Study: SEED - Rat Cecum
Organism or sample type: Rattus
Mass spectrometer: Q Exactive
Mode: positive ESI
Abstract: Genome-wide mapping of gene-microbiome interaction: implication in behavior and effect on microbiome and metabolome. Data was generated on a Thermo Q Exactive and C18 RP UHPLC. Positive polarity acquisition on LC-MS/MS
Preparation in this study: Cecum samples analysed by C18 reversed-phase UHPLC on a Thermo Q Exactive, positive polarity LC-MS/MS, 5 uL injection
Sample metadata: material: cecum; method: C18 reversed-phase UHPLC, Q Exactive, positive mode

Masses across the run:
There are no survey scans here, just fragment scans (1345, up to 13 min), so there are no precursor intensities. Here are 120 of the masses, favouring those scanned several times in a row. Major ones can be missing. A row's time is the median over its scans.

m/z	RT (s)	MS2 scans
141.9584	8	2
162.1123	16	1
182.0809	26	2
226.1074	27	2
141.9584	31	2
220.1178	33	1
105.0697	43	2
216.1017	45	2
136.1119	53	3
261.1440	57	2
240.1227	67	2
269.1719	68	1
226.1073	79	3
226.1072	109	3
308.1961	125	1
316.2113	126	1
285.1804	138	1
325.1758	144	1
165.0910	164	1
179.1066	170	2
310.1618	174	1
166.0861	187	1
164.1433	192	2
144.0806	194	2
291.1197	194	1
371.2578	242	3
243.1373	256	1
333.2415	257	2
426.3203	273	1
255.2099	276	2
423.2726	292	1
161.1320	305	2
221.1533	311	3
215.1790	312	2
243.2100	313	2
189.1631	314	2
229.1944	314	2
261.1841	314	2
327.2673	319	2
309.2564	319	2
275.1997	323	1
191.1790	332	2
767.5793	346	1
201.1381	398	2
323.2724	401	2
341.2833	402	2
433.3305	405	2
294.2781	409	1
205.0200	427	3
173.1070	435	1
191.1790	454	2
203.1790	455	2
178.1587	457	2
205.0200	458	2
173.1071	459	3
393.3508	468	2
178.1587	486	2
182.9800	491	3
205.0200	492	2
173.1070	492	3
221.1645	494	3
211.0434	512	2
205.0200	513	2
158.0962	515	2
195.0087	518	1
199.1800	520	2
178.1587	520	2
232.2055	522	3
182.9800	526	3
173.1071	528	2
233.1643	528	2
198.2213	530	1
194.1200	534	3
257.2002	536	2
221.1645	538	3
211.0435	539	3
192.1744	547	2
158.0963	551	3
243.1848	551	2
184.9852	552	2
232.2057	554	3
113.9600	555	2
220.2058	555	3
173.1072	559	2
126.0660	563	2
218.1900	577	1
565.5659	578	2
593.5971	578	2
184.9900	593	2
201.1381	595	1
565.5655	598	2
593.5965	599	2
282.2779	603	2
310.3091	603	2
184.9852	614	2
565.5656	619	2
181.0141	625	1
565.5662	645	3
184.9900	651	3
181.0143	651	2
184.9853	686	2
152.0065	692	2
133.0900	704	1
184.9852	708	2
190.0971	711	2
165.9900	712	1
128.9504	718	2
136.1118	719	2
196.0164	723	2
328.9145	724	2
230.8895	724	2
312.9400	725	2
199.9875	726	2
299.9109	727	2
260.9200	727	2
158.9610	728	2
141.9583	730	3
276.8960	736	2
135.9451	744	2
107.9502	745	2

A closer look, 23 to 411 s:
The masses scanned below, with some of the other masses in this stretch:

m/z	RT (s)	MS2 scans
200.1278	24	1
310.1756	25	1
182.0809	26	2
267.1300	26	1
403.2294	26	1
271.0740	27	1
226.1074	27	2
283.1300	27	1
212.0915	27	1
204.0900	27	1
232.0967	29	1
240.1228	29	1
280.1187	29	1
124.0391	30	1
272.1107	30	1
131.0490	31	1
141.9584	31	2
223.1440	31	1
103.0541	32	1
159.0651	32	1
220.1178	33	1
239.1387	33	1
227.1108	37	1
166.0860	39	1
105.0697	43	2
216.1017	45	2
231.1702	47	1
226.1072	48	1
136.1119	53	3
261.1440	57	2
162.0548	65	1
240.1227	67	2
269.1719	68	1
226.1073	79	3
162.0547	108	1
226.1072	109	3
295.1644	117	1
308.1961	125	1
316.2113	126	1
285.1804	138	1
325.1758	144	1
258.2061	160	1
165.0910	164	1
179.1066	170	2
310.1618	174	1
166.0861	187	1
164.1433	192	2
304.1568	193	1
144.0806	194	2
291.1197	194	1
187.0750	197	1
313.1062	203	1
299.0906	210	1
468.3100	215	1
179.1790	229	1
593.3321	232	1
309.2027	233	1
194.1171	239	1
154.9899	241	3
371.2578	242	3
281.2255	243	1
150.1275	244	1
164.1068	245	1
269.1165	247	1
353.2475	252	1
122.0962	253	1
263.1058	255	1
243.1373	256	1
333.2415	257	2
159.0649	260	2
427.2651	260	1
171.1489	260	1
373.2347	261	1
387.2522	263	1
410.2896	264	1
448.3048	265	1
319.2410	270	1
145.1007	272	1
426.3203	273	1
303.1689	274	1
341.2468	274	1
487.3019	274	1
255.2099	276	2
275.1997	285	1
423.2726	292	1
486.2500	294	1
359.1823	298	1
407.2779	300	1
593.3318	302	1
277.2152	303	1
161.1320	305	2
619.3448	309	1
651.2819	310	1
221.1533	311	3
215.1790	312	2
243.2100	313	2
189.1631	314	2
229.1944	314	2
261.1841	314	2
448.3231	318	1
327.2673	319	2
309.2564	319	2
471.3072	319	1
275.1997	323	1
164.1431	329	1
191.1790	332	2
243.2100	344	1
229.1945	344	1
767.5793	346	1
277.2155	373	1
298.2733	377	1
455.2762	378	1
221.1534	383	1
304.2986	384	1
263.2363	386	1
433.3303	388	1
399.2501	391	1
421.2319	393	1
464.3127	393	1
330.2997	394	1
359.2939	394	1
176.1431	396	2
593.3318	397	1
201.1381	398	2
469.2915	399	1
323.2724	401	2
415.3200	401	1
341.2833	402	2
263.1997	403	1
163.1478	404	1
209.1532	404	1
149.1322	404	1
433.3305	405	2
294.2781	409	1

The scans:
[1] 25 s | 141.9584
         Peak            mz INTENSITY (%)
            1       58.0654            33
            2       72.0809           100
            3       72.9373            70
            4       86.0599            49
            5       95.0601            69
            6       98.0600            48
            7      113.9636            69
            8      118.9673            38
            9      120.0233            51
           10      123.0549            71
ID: Probably not a sample metabolite as such: iron adduct ion, FeC3H4NO2+. A better scan would help confirm this. Estimated probability 0.94.

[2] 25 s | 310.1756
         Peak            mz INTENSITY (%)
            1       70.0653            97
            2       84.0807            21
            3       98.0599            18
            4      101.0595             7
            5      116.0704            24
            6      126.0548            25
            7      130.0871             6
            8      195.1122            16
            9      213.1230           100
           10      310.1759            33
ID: Likely Pro-Pro-Pro, O=C(O)C1CCCN1C(=O)C1CCCN1C(=O)C1CCCN1 or a close isomer (C15H23N3O4, [M+H]+). Estimated probability 0.78. Class: Polypeptides.
Peak assignments: m/z 70.0653 C4H8N+ | m/z 84.0807 C5H10N+ | m/z 98.0599 C5H8NO+ | m/z 101.0595 C5H9O2+ | m/z 116.0704 C5H10NO2+ | m/z 126.0548 C6H8NO2+ | m/z 195.1122 C10H15N2O2+ | m/z 213.1230 C10H17N2O3+ (C5H7NO lost) | m/z 310.1759 precursor

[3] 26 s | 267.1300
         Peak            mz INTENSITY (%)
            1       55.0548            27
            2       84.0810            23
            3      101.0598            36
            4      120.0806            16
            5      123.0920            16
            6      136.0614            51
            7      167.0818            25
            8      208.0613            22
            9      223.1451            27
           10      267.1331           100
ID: By mass alone: 136.0614 C5H6N5+, 123.0920 C7H11N2+, 101.0598 C5H9O2+, 84.0810 C5H10N+. Formula: undetermined. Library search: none.

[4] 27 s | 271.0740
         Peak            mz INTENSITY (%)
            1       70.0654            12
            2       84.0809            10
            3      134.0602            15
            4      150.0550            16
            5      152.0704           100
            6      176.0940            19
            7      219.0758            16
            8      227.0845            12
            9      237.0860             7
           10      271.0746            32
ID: Best ion formula, uncertain: C11H15N2O4S+. Estimated probability 0.72.
Peak assignments: m/z 70.0654 C4H8N+ | m/z 84.0809 C5H10N+ | m/z 134.0602 C8H8NO+ | m/z 150.0550 C8H8NO2+ | m/z 152.0704 C8H10NO2+ | m/z 176.0940 C10H12N2O+• | m/z 219.0758 C11H11N2O3+ | m/z 227.0845 C10H15N2O2S+ (CO2 lost) | m/z 237.0860 C11H13N2O4+ (H2S lost) | m/z 271.0746 precursor
Candidates for C11H14N2O4S [M+H]+, with the chance of each: Cc1ncc(CO)c(C2NC(C(=O)O)CS2)c1O 33% | not listed 67%

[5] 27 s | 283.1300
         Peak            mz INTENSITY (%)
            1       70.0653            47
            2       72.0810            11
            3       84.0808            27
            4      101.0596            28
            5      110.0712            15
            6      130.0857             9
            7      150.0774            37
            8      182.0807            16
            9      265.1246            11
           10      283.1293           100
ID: By mass alone: 150.0774 C6H8N5+, 130.0857 C6H12NO2+, 110.0712 C5H8N3+, 101.0596 C5H9O2+, 84.0808 C5H10N+, 72.0810 C4H10N+, 70.0653 C4H8N+. Formula: undetermined. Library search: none.

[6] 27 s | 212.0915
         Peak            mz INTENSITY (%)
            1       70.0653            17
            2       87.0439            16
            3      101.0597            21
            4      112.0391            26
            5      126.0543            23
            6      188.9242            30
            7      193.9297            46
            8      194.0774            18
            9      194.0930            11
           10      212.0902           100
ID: Likely formula C10H13NO4 ([M+H]+, ion C10H14NO4+). Estimated probability 0.74.
Peak assignments: m/z 70.0653 C4H8N+ | m/z 87.0439 C4H7O2+ | m/z 101.0597 C5H9O2+ | m/z 112.0391 C5H6NO2+ | m/z 126.0543 C6H8NO2+ (C4H6O2 lost) | m/z 212.0902 precursor

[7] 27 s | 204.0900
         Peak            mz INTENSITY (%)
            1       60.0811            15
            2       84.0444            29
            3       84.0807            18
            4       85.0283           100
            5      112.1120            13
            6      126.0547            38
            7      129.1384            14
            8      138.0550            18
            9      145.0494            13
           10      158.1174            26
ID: By mass alone: 138.0550 C7H8NO2+, 112.1120 C7H14N+, 84.0807 C5H10N+, 84.0444 C4H6NO+, 60.0811 C3H10N+. Formula: undetermined. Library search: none.

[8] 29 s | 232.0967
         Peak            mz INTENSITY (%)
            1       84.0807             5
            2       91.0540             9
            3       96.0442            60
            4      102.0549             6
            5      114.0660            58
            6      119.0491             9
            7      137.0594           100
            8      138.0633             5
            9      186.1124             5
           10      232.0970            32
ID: Best ion formula, uncertain: C13H14NO3+. Estimated probability 0.58.
Peak assignments: m/z 84.0807 C5H10N+ | m/z 91.0540 C7H7+ | m/z 96.0442 C5H6NO+ | m/z 102.0549 C4H8NO2+ | m/z 119.0491 C8H7O+ | m/z 137.0594 C8H9O2+ (C5H5NO lost) | m/z 232.0970 precursor
Candidates for C13H14NO3 [M]+, with the chance of each: Oc1ccc[n+](CCc2ccc(O)c(O)c2)c1 (in silico) 18% | not listed 82%

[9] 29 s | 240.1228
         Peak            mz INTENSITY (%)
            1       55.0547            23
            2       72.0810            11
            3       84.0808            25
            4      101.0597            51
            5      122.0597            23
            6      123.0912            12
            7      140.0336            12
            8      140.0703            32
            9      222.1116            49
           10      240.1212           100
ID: Composition C12H18NO4+; not identified further. A better scan would help confirm this. Estimated probability 0.94.
Peak assignments: m/z 55.0547 C4H7+ | m/z 72.0810 C4H10N+ | m/z 84.0808 C5H10N+ | m/z 101.0597 C5H9O2+ | m/z 122.0597 C7H8NO+ | m/z 140.0336 C6H6NO3+ | m/z 140.0703 C7H10NO2+ | m/z 222.1116 C12H16NO3+ (H2O lost) | m/z 240.1212 precursor

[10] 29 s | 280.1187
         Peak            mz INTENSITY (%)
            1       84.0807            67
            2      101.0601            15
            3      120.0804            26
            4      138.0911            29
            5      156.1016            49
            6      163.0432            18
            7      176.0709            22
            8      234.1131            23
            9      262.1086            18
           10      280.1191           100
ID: Best ion formula, uncertain: C14H18NO5+. A better scan would help confirm this. Estimated probability 0.66.
Peak assignments: m/z 84.0807 C5H10N+ | m/z 101.0601 C5H9O2+ | m/z 120.0804 C8H10N+ | m/z 138.0911 C8H12NO+ | m/z 156.1016 C8H14NO2+ | m/z 176.0709 C10H10NO2+ | m/z 280.1191 precursor

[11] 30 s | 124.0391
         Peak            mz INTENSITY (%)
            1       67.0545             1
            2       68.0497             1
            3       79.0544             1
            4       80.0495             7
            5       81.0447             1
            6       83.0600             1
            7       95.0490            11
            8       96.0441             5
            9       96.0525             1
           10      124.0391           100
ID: Composition C6H6NO2+; not identified further. Estimated probability 1.00. Class: Pyridines and derivatives.
Peak assignments: m/z 68.0497 C4H6N+ (C2O2 lost) | m/z 80.0495 C5H6N+ (CO2 lost) | m/z 96.0441 C5H6NO+ (CO lost) | m/z 124.0391 precursor

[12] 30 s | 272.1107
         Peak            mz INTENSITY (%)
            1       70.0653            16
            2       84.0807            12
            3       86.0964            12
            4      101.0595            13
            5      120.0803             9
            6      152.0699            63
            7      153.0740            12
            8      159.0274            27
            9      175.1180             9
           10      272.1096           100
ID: By mass alone: 120.0803 C8H10N+, 101.0595 C5H9O2+, 86.0964 C5H12N+, 84.0807 C5H10N+, 70.0653 C4H8N+. Formula: undetermined. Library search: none.

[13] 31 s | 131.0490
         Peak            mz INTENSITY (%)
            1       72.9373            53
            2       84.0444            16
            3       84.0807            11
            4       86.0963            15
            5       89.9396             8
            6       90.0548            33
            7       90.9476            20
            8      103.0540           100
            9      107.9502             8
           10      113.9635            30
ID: Losses from the precursor: CO to 103.0540. By mass alone: 103.0540 C8H7+, 84.0807 C5H10N+. Formula: undetermined. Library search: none.

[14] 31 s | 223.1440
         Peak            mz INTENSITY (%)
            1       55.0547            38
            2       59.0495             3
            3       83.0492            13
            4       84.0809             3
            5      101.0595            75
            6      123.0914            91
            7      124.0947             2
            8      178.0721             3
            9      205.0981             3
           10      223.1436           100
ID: Best ion formula, uncertain: C12H19N2O2+. Estimated probability 0.84.
Peak assignments: m/z 55.0547 C4H7+ | m/z 83.0492 C5H7O+ | m/z 101.0595 C5H9O2+ | m/z 123.0914 C7H11N2+ | m/z 223.1436 precursor

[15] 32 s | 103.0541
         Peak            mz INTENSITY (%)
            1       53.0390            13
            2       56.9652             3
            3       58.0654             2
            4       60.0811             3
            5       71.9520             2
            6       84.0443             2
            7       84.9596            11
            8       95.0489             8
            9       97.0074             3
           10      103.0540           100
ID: Composition C8H7+; not identified further. A better scan would help confirm this.

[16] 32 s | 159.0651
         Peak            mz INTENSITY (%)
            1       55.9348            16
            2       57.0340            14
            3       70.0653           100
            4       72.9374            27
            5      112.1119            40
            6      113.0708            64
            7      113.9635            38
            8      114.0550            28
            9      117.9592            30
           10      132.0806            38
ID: By mass alone: 114.0550 C5H8NO2+, 113.0708 C5H9N2O+. Formula: undetermined. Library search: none.

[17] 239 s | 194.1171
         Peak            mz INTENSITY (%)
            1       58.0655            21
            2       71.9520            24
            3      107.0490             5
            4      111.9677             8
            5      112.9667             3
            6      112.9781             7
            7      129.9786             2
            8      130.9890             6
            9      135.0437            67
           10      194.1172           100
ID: Likely formula C11H16NO2 ([M]+, ion C11H16NO2+). Estimated probability 0.81.
Peak assignments: m/z 58.0655 C3H8N+ | m/z 107.0490 C7H7O+ (C4H9NO lost) | m/z 135.0437 C8H7O2+ (C3H9N lost) | m/z 194.1172 precursor
Candidates for C11H16NO2 [M]+, with the chance of each: (4-carboxyphenyl)methyl-trimethylazanium, C[N+](C)(C)Cc1ccc(C(=O)O)cc1 48% | (3-carboxyphenyl)methyl-trimethylazanium, C[N+](C)(C)Cc1cccc(C(=O)O)c1 3% | not listed 49%

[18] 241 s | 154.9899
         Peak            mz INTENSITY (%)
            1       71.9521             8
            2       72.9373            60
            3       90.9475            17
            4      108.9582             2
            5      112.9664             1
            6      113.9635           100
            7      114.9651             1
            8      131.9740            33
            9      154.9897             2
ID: Reads as inorganic or metal-containing ion. Estimated probability 0.80.

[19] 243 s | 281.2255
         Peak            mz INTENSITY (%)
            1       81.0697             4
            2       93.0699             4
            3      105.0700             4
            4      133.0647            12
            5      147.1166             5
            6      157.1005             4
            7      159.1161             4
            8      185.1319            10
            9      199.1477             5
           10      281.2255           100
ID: Best ion formula, uncertain: C21H29+. A better scan would help confirm this. Estimated probability 0.74.
Peak assignments: m/z 81.0697 C6H9+ | m/z 93.0699 C7H9+ | m/z 105.0700 C8H9+ | m/z 147.1166 C11H15+ | m/z 157.1005 C12H13+ | m/z 159.1161 C12H15+ | m/z 185.1319 C14H17+ (C7H12 lost) | m/z 199.1477 C15H19+ (C6H10 lost) | m/z 281.2255 precursor

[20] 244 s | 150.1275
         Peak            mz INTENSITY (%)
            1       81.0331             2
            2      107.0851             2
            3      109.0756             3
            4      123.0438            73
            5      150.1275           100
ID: Composition C10H16N+; not identified further. A better scan would help confirm this.

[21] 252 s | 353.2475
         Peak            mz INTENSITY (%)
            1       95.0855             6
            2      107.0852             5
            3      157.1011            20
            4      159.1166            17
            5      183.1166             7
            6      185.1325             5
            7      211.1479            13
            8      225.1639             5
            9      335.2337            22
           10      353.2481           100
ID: Composition C24H33O2+; not identified further. Estimated probability 0.96. Class: Steroids and steroid derivatives.
Peak assignments: m/z 95.0855 C7H11+ | m/z 107.0852 C8H11+ | m/z 157.1011 C12H13+ | m/z 159.1166 C12H15+ | m/z 183.1166 C14H15+ | m/z 185.1325 C14H17+ | m/z 211.1479 C16H19+ | m/z 225.1639 C17H21+ | m/z 353.2481 precursor

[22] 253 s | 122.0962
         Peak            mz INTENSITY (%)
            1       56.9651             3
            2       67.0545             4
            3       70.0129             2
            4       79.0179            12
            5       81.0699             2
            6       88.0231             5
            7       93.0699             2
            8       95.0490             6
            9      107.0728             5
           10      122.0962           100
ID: Likely formula C8H11N ([M+H]+, ion C8H12N+).

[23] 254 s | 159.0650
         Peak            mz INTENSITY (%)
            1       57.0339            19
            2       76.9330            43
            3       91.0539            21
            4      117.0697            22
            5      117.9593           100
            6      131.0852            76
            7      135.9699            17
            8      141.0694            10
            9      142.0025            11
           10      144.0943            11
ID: Best ion formula, uncertain: C7H11O4+. A better scan would help confirm this.

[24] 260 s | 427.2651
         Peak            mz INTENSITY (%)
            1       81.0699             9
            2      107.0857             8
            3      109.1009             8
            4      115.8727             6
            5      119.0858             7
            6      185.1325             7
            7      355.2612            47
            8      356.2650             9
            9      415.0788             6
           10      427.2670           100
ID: By mass alone: 119.0858 C9H11+, 109.1009 C8H13+, 107.0857 C8H11+, 81.0699 C6H9+. Formula: undetermined. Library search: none.

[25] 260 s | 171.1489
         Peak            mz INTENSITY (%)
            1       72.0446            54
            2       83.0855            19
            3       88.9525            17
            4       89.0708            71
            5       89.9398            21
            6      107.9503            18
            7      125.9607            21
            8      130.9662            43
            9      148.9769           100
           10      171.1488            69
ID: Best ion formula, uncertain: C9H19N2O+.

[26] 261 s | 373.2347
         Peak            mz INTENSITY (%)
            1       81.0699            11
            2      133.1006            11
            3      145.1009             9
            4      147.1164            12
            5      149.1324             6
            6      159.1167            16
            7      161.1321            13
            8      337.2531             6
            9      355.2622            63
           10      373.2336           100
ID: Best ion formula, uncertain: C21H34NaO4+. Estimated probability 0.50.
Peak assignments: m/z 81.0699 C6H9+ | m/z 133.1006 C10H13+ | m/z 145.1009 C11H13+ | m/z 147.1164 C11H15+ | m/z 149.1324 C11H17+ | m/z 159.1167 C12H15+ | m/z 161.1321 C12H17+ | m/z 373.2336 precursor
Candidates for C21H34O4 [M+Na]+, with the chance of each: Tetrahydrocorticosterone, CC12CC(O)C3C(CCC4CC(O)CCC43C)C1CCC2C(=O)CO 38% | not listed 62%

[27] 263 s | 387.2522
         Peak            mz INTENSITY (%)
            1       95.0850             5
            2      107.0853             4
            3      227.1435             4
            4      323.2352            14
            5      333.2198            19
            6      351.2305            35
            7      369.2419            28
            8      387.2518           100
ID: Tentatively Bufalin, CC12CCC(O)CC1CCC1C2CCC2(C)C(c3ccc(=O)oc3)CCC12O or a related isomer (C24H34O4, [M+H]+). Estimated probability 0.58. Class: Steroids and steroid derivatives. A better scan would help confirm this.
Peak assignments: m/z 95.0850 C7H11+ | m/z 107.0853 C8H11+ | m/z 227.1435 C16H19O+ | m/z 323.2352 C23H31O+ (CH2O2 + H2O lost) | m/z 333.2198 C24H29O+ (3 H2O lost) | m/z 351.2305 C24H31O2+ (2 H2O lost) | m/z 369.2419 C24H33O3+ (H2O lost) | m/z 387.2518 precursor
Candidates, with the chance of each: Bufalin, CC12CCC(O)CC1CCC1C2CCC2(C)C(c3ccc(=O)oc3)CCC12O as [M+H]+ 35% | 12alpha-hydroxy-3-oxochola-4,6-dien-24-oate, CC(CCC(=O)O)C1CCC2C3C=CC4=CC(=O)CCC4(C)C3CC(O)C12C as [M+H]+ 13% | 3alpha,12alpha-Dihydroxy-6-oxo-5beta-chol-7-en-24-oic Acid, CC(CCC(=O)O)C1CCC2C3=CC(=O)C4CC(O)CCC4(C)C3CC(O)C21C as [M+H-H2O]+ 9% | not listed 43%

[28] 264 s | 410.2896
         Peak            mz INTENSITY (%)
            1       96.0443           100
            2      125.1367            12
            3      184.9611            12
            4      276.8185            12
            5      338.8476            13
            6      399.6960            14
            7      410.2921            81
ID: Best ion formula, uncertain: C23H40NO5+. A better scan would help confirm this. Estimated probability 0.78.
Peak assignments: m/z 96.0443 C5H6NO+ | m/z 410.2921 precursor

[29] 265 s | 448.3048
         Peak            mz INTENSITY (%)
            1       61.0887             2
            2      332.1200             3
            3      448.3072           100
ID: Best ion formula, uncertain: C26H42NO5+. This ion alone may not settle the call.

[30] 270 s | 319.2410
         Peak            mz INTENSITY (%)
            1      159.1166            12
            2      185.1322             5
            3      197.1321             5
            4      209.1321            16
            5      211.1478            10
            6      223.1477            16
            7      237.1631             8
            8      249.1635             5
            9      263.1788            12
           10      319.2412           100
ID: Best ion formula, uncertain: C24H31+. Estimated probability 0.77.
Peak assignments: m/z 159.1166 C12H15+ | m/z 185.1322 C14H17+ | m/z 197.1321 C15H17+ | m/z 209.1321 C16H17+ | m/z 211.1478 C16H19+ | m/z 223.1477 C17H19+ (C7H12 lost) | m/z 237.1631 C18H21+ (C6H10 lost) | m/z 249.1635 C19H21+ (C5H10 lost) | m/z 263.1788 C20H23+ (C4H8 lost) | m/z 319.2412 precursor

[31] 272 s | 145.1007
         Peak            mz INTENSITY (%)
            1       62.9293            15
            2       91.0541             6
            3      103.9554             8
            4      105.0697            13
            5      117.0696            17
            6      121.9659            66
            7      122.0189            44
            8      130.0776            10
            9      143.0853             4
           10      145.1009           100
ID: Composition C11H13+; not identified further. A better scan would help confirm this.

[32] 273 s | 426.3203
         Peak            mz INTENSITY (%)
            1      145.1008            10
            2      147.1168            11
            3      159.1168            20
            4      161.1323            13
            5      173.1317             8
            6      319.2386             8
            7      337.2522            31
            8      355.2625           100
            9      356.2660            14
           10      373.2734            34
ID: [M+NH4]+ of C24H40O5, probably Muricholic acid, CC(CCC(=O)O)C1CCC2C3C(O)C(O)C4CC(O)CCC4(C)C3CCC12C. Estimated probability 0.73. Class: Steroids and steroid derivatives.
Peak assignments: m/z 145.1008 C11H13+ | m/z 147.1168 C11H15+ | m/z 159.1168 C12H15+ | m/z 161.1323 C12H17+ | m/z 173.1317 C13H17+ | m/z 337.2522 C24H33O+ | m/z 355.2625 C24H35O2+ | m/z 373.2734 C24H37O3+ (2 H2O + NH3 lost)
Candidates for C24H40O5 [M+NH4]+, with the chance of each: Muricholic acid, CC(CCC(=O)O)C1CCC2C3C(O)C(O)C4CC(O)CCC4(C)C3CCC12C 73% | CC(CCC(=O)O)C1CCC2C3C(O)CC4CC(O)CCC4(C)C3C(O)CC12C 5% | not listed 22%

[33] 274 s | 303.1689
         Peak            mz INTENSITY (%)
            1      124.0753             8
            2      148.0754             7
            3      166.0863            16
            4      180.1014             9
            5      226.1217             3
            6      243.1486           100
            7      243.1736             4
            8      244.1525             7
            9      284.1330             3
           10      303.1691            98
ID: Tentatively CCC1=C(C)C(=O)NC1=Cc1[nH]c(C)c(CCC(=O)O)c1C or a related isomer (C17H22N2O3, [M+H]+). Estimated probability 0.52. Class: Tetrapyrroles and derivatives.
Peak assignments: m/z 124.0753 C7H10NO+ | m/z 148.0754 C9H10NO+ | m/z 166.0863 C9H12NO2+ | m/z 180.1014 C10H14NO2+ | m/z 243.1486 C15H19N2O+ (C2H4O2 lost) | m/z 303.1691 precursor
Candidates for C17H22N2O3 [M+H]+, with the chance of each: CCC1=C(C)C(=O)NC1=Cc1[nH]c(C)c(CCC(=O)O)c1C 29% | CCC1=C(CC)C(=Cc2[nH]cc(CCC(=O)O)c2C)NC1=O 5% | CCC1=C(C)C(=O)NC1=Cc1cc(C)c(CCCC(=O)O)[nH]1 4% | not listed 62%

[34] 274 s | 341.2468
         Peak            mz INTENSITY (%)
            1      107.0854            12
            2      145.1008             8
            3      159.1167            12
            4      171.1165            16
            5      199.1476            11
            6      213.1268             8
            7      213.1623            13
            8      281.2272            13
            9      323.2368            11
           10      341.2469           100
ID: Likely formula C23H36O4 ([M+H-2H2O]+, ion C23H33O2+). Estimated probability 0.85. Class: Steroids and steroid derivatives.
Peak assignments: m/z 107.0854 C8H11+ | m/z 145.1008 C11H13+ | m/z 159.1167 C12H15+ | m/z 171.1165 C13H15+ | m/z 199.1476 C15H19+ | m/z 213.1268 C15H17O+ | m/z 323.2368 C23H31O+ (H2O lost) | m/z 341.2469 precursor
Candidates for C23H36O4 [M+H-2H2O]+, with the chance of each: CC(CC(=O)O)C1CCC2C3C=CC4CC(O)CCC4(C)C3CC(O)C12C 8% | CC(CC(=O)O)C1C=CC2C3C(O)CC4CC(O)CCC4(C)C3CCC12C (in silico) 3% | not listed 89%

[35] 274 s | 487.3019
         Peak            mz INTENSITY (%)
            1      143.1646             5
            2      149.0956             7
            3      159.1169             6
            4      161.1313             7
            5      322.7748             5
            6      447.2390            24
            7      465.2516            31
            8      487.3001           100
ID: By mass alone: 159.1169 C12H15+, 149.0956 C10H13O+. Formula: undetermined. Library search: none.

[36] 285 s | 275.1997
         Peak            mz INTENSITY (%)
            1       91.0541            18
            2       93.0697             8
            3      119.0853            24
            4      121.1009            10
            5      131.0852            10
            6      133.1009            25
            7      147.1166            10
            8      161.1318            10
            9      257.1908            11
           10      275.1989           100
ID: Composition C18H27O2+; not identified further. Estimated probability 1.00. Class: Fatty Acyls.
Peak assignments: m/z 91.0541 C7H7+ | m/z 93.0697 C7H9+ | m/z 119.0853 C9H11+ | m/z 121.1009 C9H13+ | m/z 131.0852 C10H11+ | m/z 133.1009 C10H13+ | m/z 147.1166 C11H15+ | m/z 161.1318 C12H17+ | m/z 275.1989 precursor

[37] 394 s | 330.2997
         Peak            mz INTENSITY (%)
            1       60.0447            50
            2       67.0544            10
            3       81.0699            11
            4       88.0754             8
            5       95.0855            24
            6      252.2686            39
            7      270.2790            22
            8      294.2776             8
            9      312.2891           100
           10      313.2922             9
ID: Likely formula C19H39NO3 ([M+H]+, ion C19H40NO3+). Estimated probability 0.99. Class: Sphingolipids.
Peak assignments: m/z 60.0447 C2H6NO+ | m/z 67.0544 C5H7+ | m/z 81.0699 C6H9+ | m/z 88.0754 C4H10NO+ | m/z 95.0855 C7H11+ | m/z 252.2686 C17H34N+ (C2H6O3 lost) | m/z 270.2790 C17H36NO+ (C2H4O2 lost) | m/z 294.2776 C19H36NO+ (2 H2O lost) | m/z 312.2891 C19H38NO2+ (H2O lost)

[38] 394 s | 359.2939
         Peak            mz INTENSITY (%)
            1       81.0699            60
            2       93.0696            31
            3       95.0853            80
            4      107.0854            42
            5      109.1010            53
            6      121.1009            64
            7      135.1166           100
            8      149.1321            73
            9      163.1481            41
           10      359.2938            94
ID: [M+H-H2O]+, C24H40O3, CC(CCC(=O)O)C1CCC2C3CCC4CC(O)CCC4(C)C3CCC12C, Lithocholic acid [level 2]. Belongs to Lipids and lipid-like molecules / Steroids and steroid derivatives.
Peak assignments: m/z 81.0699 C6H9+ | m/z 93.0696 C7H9+ | m/z 95.0853 C7H11+ | m/z 107.0854 C8H11+ | m/z 109.1010 C8H13+ | m/z 121.1009 C9H13+ | m/z 135.1166 C10H15+ | m/z 149.1321 C11H17+ | m/z 163.1481 C12H19+ | m/z 359.2938 precursor

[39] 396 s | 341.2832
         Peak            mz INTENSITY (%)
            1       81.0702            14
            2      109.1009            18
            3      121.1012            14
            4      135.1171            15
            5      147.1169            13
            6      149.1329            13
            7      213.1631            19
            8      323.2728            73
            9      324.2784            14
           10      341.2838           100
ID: Composition C24H37O+; not identified further. Estimated probability 1.00. Class: Steroids and steroid derivatives.
Peak assignments: m/z 81.0702 C6H9+ | m/z 109.1009 C8H13+ | m/z 121.1012 C9H13+ | m/z 135.1171 C10H15+ | m/z 147.1169 C11H15+ | m/z 149.1329 C11H17+ | m/z 213.1631 C16H21+ | m/z 323.2728 C24H35+ (H2O lost) | m/z 341.2838 precursor
Candidates, with the chance of each: CC(CCC=O)C1CCC2C3CCC4CC(O)CCC4(C)C3=CCC12C as [M+H-H2O]+ 4% | CC(=O)CCCC1CCC2C3CC=C4CC(O)CCC4(C)C3CCC12C as [M+H-H2O]+ 3% | Lithocholic acid, CC(CCC(=O)O)C1CCC2C3CCC4CC(O)CCC4(C)C3CCC12C as [M+H-2H2O]+ 3% | not listed 90%

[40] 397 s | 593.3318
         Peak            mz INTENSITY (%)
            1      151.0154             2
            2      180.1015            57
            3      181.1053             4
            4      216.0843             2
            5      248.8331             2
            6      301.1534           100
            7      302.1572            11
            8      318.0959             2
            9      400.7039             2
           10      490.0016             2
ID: Composition C33H45N4O6+; not identified further. Estimated probability 1.00. Class: Tetrapyrroles and derivatives.
Peak assignments: m/z 180.1015 C10H14NO2+ | m/z 301.1534 C17H21N2O3+

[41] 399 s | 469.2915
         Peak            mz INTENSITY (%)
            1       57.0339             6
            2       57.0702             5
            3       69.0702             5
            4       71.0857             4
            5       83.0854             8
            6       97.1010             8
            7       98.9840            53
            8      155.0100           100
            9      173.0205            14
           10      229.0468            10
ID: [M+H]+ of LPG O-16:1, C22H45O8P. Estimated probability 0.93.
Peak assignments: m/z 57.0339 C3H5O+ | m/z 57.0702 C4H9+ | m/z 69.0702 C5H9+ | m/z 71.0857 C5H11+ | m/z 83.0854 C6H11+ | m/z 97.1010 C7H13+ | m/z 98.9840 H4O4P+ | m/z 155.0100 C3H8O5P+ | m/z 173.0205 C3H10O6P+ | m/z 229.0468 C6H14O7P+

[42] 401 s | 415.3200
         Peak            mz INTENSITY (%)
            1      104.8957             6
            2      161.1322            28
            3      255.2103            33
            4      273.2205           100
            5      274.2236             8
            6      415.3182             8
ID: Composition C27H43O3+; not identified further. Estimated probability 0.98.
Peak assignments: m/z 161.1322 C12H17+ | m/z 255.2103 C19H27+ | m/z 273.2205 C19H29O+ | m/z 415.3182 precursor
Candidates for C27H42O3 [M+H]+, with the chance of each: CC1COC23OC4CC5C6CCC7CC(O)CCC7(C)C6CCC5(C)C4C2(C)C3C1 7% | CC1C=CC2(OC1)OC1CC3C4CCC5CC(O)CCC5(C)C4CCC3(C)C1C2C (in silico) 5% | not listed 88%

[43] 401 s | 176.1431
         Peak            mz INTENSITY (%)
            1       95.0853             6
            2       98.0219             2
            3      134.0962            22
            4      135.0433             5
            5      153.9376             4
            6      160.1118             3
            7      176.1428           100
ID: Composition C12H18N+; not identified further. Estimated probability 0.99.
Peak assignments: m/z 95.0853 C7H11+ (C5H7N lost) | m/z 134.0962 C9H12N+ (C3H6 lost) | m/z 160.1118 C11H14N+ (CH4 lost) | m/z 176.1428 precursor

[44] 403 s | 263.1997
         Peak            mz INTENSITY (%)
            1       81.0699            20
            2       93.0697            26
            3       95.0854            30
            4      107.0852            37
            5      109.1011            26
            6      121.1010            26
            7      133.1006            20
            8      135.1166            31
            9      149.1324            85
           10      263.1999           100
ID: Composition C17H27O2+; not identified further. Estimated probability 1.00.
Peak assignments: m/z 81.0699 C6H9+ | m/z 93.0697 C7H9+ | m/z 95.0854 C7H11+ | m/z 107.0852 C8H11+ | m/z 109.1011 C8H13+ | m/z 121.1010 C9H13+ | m/z 133.1006 C10H13+ | m/z 135.1166 C10H15+ | m/z 149.1324 C11H17+ | m/z 263.1999 precursor

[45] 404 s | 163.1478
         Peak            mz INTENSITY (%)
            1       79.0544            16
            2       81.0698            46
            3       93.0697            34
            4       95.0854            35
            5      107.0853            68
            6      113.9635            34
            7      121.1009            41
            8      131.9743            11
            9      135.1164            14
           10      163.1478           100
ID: Composition C12H19+; not identified further. Estimated probability 0.99.
Peak assignments: m/z 79.0544 C6H7+ (C6H12 lost) | m/z 81.0698 C6H9+ (C6H10 lost) | m/z 93.0697 C7H9+ (C5H10 lost) | m/z 95.0854 C7H11+ (C5H8 lost) | m/z 107.0853 C8H11+ (C4H8 lost) | m/z 121.1009 C9H13+ (C3H6 lost) | m/z 135.1164 C10H15+ (C2H4 lost) | m/z 163.1478 precursor

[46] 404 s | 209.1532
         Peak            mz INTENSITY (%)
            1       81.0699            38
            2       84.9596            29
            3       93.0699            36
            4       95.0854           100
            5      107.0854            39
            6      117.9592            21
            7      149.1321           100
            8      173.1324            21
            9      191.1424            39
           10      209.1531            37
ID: Composition C13H21O2+; not identified further. Estimated probability 1.00.
Peak assignments: m/z 81.0699 C6H9+ | m/z 93.0699 C7H9+ | m/z 95.0854 C7H11+ | m/z 107.0854 C8H11+ | m/z 149.1321 C11H17+ (C2H4O2 lost) | m/z 173.1324 C13H17+ (2 H2O lost) | m/z 191.1424 C13H19O+ (H2O lost) | m/z 209.1531 precursor

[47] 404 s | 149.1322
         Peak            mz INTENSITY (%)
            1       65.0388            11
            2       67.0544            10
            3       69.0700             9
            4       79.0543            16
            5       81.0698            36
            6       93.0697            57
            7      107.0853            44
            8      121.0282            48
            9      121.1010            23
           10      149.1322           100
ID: Composition C11H17+; not identified further. Estimated probability 1.00.
Peak assignments: m/z 65.0388 C5H5+ (C6H12 lost) | m/z 67.0544 C5H7+ (C6H10 lost) | m/z 69.0700 C5H9+ (C6H8 lost) | m/z 79.0543 C6H7+ (C5H10 lost) | m/z 81.0698 C6H9+ (C5H8 lost) | m/z 93.0697 C7H9+ (C4H8 lost) | m/z 107.0853 C8H11+ (C3H6 lost) | m/z 121.1010 C9H13+ (C2H4 lost) | m/z 149.1322 precursor

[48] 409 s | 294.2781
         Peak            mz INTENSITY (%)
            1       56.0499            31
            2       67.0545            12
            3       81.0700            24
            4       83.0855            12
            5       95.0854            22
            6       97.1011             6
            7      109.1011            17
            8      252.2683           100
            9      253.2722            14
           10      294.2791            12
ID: Best ion formula, uncertain: C19H36NO+. Estimated probability 0.77.
Peak assignments: m/z 56.0499 C3H6N+ | m/z 67.0545 C5H7+ | m/z 81.0700 C6H9+ | m/z 83.0855 C6H11+ | m/z 95.0854 C7H11+ | m/z 97.1011 C7H13+ | m/z 109.1011 C8H13+ | m/z 252.2683 C17H34N+ (C2H2O lost) | m/z 294.2791 precursor

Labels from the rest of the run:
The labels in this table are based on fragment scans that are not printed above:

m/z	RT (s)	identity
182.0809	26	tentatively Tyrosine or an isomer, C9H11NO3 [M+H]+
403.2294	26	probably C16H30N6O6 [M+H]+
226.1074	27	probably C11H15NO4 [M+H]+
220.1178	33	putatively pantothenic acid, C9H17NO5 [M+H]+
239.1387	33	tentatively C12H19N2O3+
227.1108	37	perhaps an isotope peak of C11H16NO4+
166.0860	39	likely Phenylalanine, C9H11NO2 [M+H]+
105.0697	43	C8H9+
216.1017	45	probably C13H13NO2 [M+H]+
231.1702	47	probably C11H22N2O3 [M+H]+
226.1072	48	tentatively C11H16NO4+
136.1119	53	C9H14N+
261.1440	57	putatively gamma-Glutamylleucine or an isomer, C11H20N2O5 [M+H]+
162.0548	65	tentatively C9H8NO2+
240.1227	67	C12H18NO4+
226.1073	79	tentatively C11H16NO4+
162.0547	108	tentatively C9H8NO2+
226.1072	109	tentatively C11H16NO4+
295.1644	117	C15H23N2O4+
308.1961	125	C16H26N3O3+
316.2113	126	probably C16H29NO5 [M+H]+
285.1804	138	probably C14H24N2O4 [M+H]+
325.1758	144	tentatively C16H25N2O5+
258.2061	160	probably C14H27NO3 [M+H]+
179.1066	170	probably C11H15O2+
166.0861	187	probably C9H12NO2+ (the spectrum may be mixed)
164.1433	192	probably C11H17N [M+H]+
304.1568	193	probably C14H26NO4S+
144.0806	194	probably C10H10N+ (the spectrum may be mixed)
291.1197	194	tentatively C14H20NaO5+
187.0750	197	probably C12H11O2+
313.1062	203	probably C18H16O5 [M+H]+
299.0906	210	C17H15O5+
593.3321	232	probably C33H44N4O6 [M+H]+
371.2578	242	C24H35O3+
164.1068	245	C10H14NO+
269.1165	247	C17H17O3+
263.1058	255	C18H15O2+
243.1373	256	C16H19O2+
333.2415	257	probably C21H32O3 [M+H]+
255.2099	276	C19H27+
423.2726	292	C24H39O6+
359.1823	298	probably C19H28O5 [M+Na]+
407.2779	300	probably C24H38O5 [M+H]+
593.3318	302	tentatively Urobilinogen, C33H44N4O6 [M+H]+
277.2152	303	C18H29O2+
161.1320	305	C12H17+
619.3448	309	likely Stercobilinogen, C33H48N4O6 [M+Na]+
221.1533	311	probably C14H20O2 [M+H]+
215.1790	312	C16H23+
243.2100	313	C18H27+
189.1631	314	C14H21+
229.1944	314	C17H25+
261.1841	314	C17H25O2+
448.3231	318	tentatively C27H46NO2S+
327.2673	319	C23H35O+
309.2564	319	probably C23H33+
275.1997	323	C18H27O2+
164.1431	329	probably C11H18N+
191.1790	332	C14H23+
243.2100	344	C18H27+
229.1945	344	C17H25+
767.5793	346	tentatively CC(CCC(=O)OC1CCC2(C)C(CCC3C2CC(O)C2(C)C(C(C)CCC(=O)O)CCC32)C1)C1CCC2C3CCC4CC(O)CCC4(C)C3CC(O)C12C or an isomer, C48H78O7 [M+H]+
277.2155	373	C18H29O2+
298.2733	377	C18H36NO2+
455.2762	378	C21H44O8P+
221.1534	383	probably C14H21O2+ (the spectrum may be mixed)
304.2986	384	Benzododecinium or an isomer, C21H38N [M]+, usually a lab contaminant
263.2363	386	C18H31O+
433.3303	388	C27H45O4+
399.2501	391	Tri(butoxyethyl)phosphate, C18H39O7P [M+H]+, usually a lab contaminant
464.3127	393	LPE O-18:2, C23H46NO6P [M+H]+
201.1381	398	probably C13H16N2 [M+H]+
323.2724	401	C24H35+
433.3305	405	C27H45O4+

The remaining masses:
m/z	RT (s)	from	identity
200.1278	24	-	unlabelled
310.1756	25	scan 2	likely Pro-Pro-Pro or an isomer, C15H23N3O4 [M+H]+
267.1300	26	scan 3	unlabelled
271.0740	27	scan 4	tentatively C11H15N2O4S+
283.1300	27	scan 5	unlabelled
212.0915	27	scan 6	probably C10H13NO4 [M+H]+
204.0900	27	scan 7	unlabelled
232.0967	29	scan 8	tentatively C13H14NO3+
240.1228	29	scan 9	probably C12H18NO4+
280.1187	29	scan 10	tentatively C14H18NO5+
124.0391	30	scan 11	C6H6NO2+
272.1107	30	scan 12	unlabelled
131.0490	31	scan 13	unlabelled
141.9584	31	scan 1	probably an iron adduct ion
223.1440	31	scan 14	tentatively C12H19N2O2+
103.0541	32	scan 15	probably C8H7+
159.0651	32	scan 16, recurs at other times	unlabelled (perhaps background, or a peak's tail)
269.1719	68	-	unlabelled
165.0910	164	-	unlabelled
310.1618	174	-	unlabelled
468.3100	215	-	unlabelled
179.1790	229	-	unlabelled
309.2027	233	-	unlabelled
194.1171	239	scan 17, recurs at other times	probably C11H16NO2 [M]+ (perhaps background, or a peak's tail)
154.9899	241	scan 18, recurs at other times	probably an inorganic or metal-containing ion (perhaps background, or a peak's tail)
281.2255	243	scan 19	tentatively C21H29+
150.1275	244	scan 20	probably C10H16N+
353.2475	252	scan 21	C24H33O2+
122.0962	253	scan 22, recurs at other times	probably C8H11N [M+H]+ (perhaps background, or a peak's tail)
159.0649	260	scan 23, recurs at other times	tentatively C7H11O4+ (perhaps background, or a peak's tail)
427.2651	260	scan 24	unlabelled
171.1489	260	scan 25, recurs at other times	tentatively C9H19N2O+ (perhaps background, or a peak's tail)
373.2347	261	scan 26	tentatively C21H34NaO4+
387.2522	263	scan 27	tentatively Bufalin or an isomer, C24H34O4 [M+H]+
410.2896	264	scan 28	tentatively C23H40NO5+
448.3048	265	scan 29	tentatively C26H42NO5+
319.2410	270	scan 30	tentatively C24H31+
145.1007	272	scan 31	probably C11H13+
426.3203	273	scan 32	likely Muricholic acid, C24H40O5 [M+NH4]+
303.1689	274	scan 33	tentatively CCC1=C(C)C(=O)NC1=Cc1[nH]c(C)c(CCC(=O)O)c1C or an isomer, C17H22N2O3 [M+H]+
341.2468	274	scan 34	probably C23H36O4 [M+H-2H2O]+
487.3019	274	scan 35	unlabelled
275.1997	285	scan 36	C18H27O2+
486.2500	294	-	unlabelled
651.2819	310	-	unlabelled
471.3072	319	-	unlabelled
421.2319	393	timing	probably [M+Na]+ of the molecule that gives 399.2501 (Tri(butoxyethyl)phosphate), usually a lab contaminant
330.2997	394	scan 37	probably C19H39NO3 [M+H]+
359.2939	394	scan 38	putatively Lithocholic acid, C24H40O3 [M+H-H2O]+
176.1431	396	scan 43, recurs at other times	C12H18N+ (perhaps background, or a peak's tail)
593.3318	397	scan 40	C33H45N4O6+
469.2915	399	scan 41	LPG O-16:1, C22H45O8P [M+H]+
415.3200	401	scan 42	C27H43O3+
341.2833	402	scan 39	C24H37O+
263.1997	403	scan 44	C17H27O2+
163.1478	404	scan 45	C12H19+
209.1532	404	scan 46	C13H21O2+
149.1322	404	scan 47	C11H17+
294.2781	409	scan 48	tentatively C19H36NO+

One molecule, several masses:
- At 391 s, 2 masses probably come from one molecule, Tri(butoxyethyl)phosphate (C18H39O7P), usually a lab contaminant: 399.2501 [M+H]+ and 421.2319 [M+Na]+.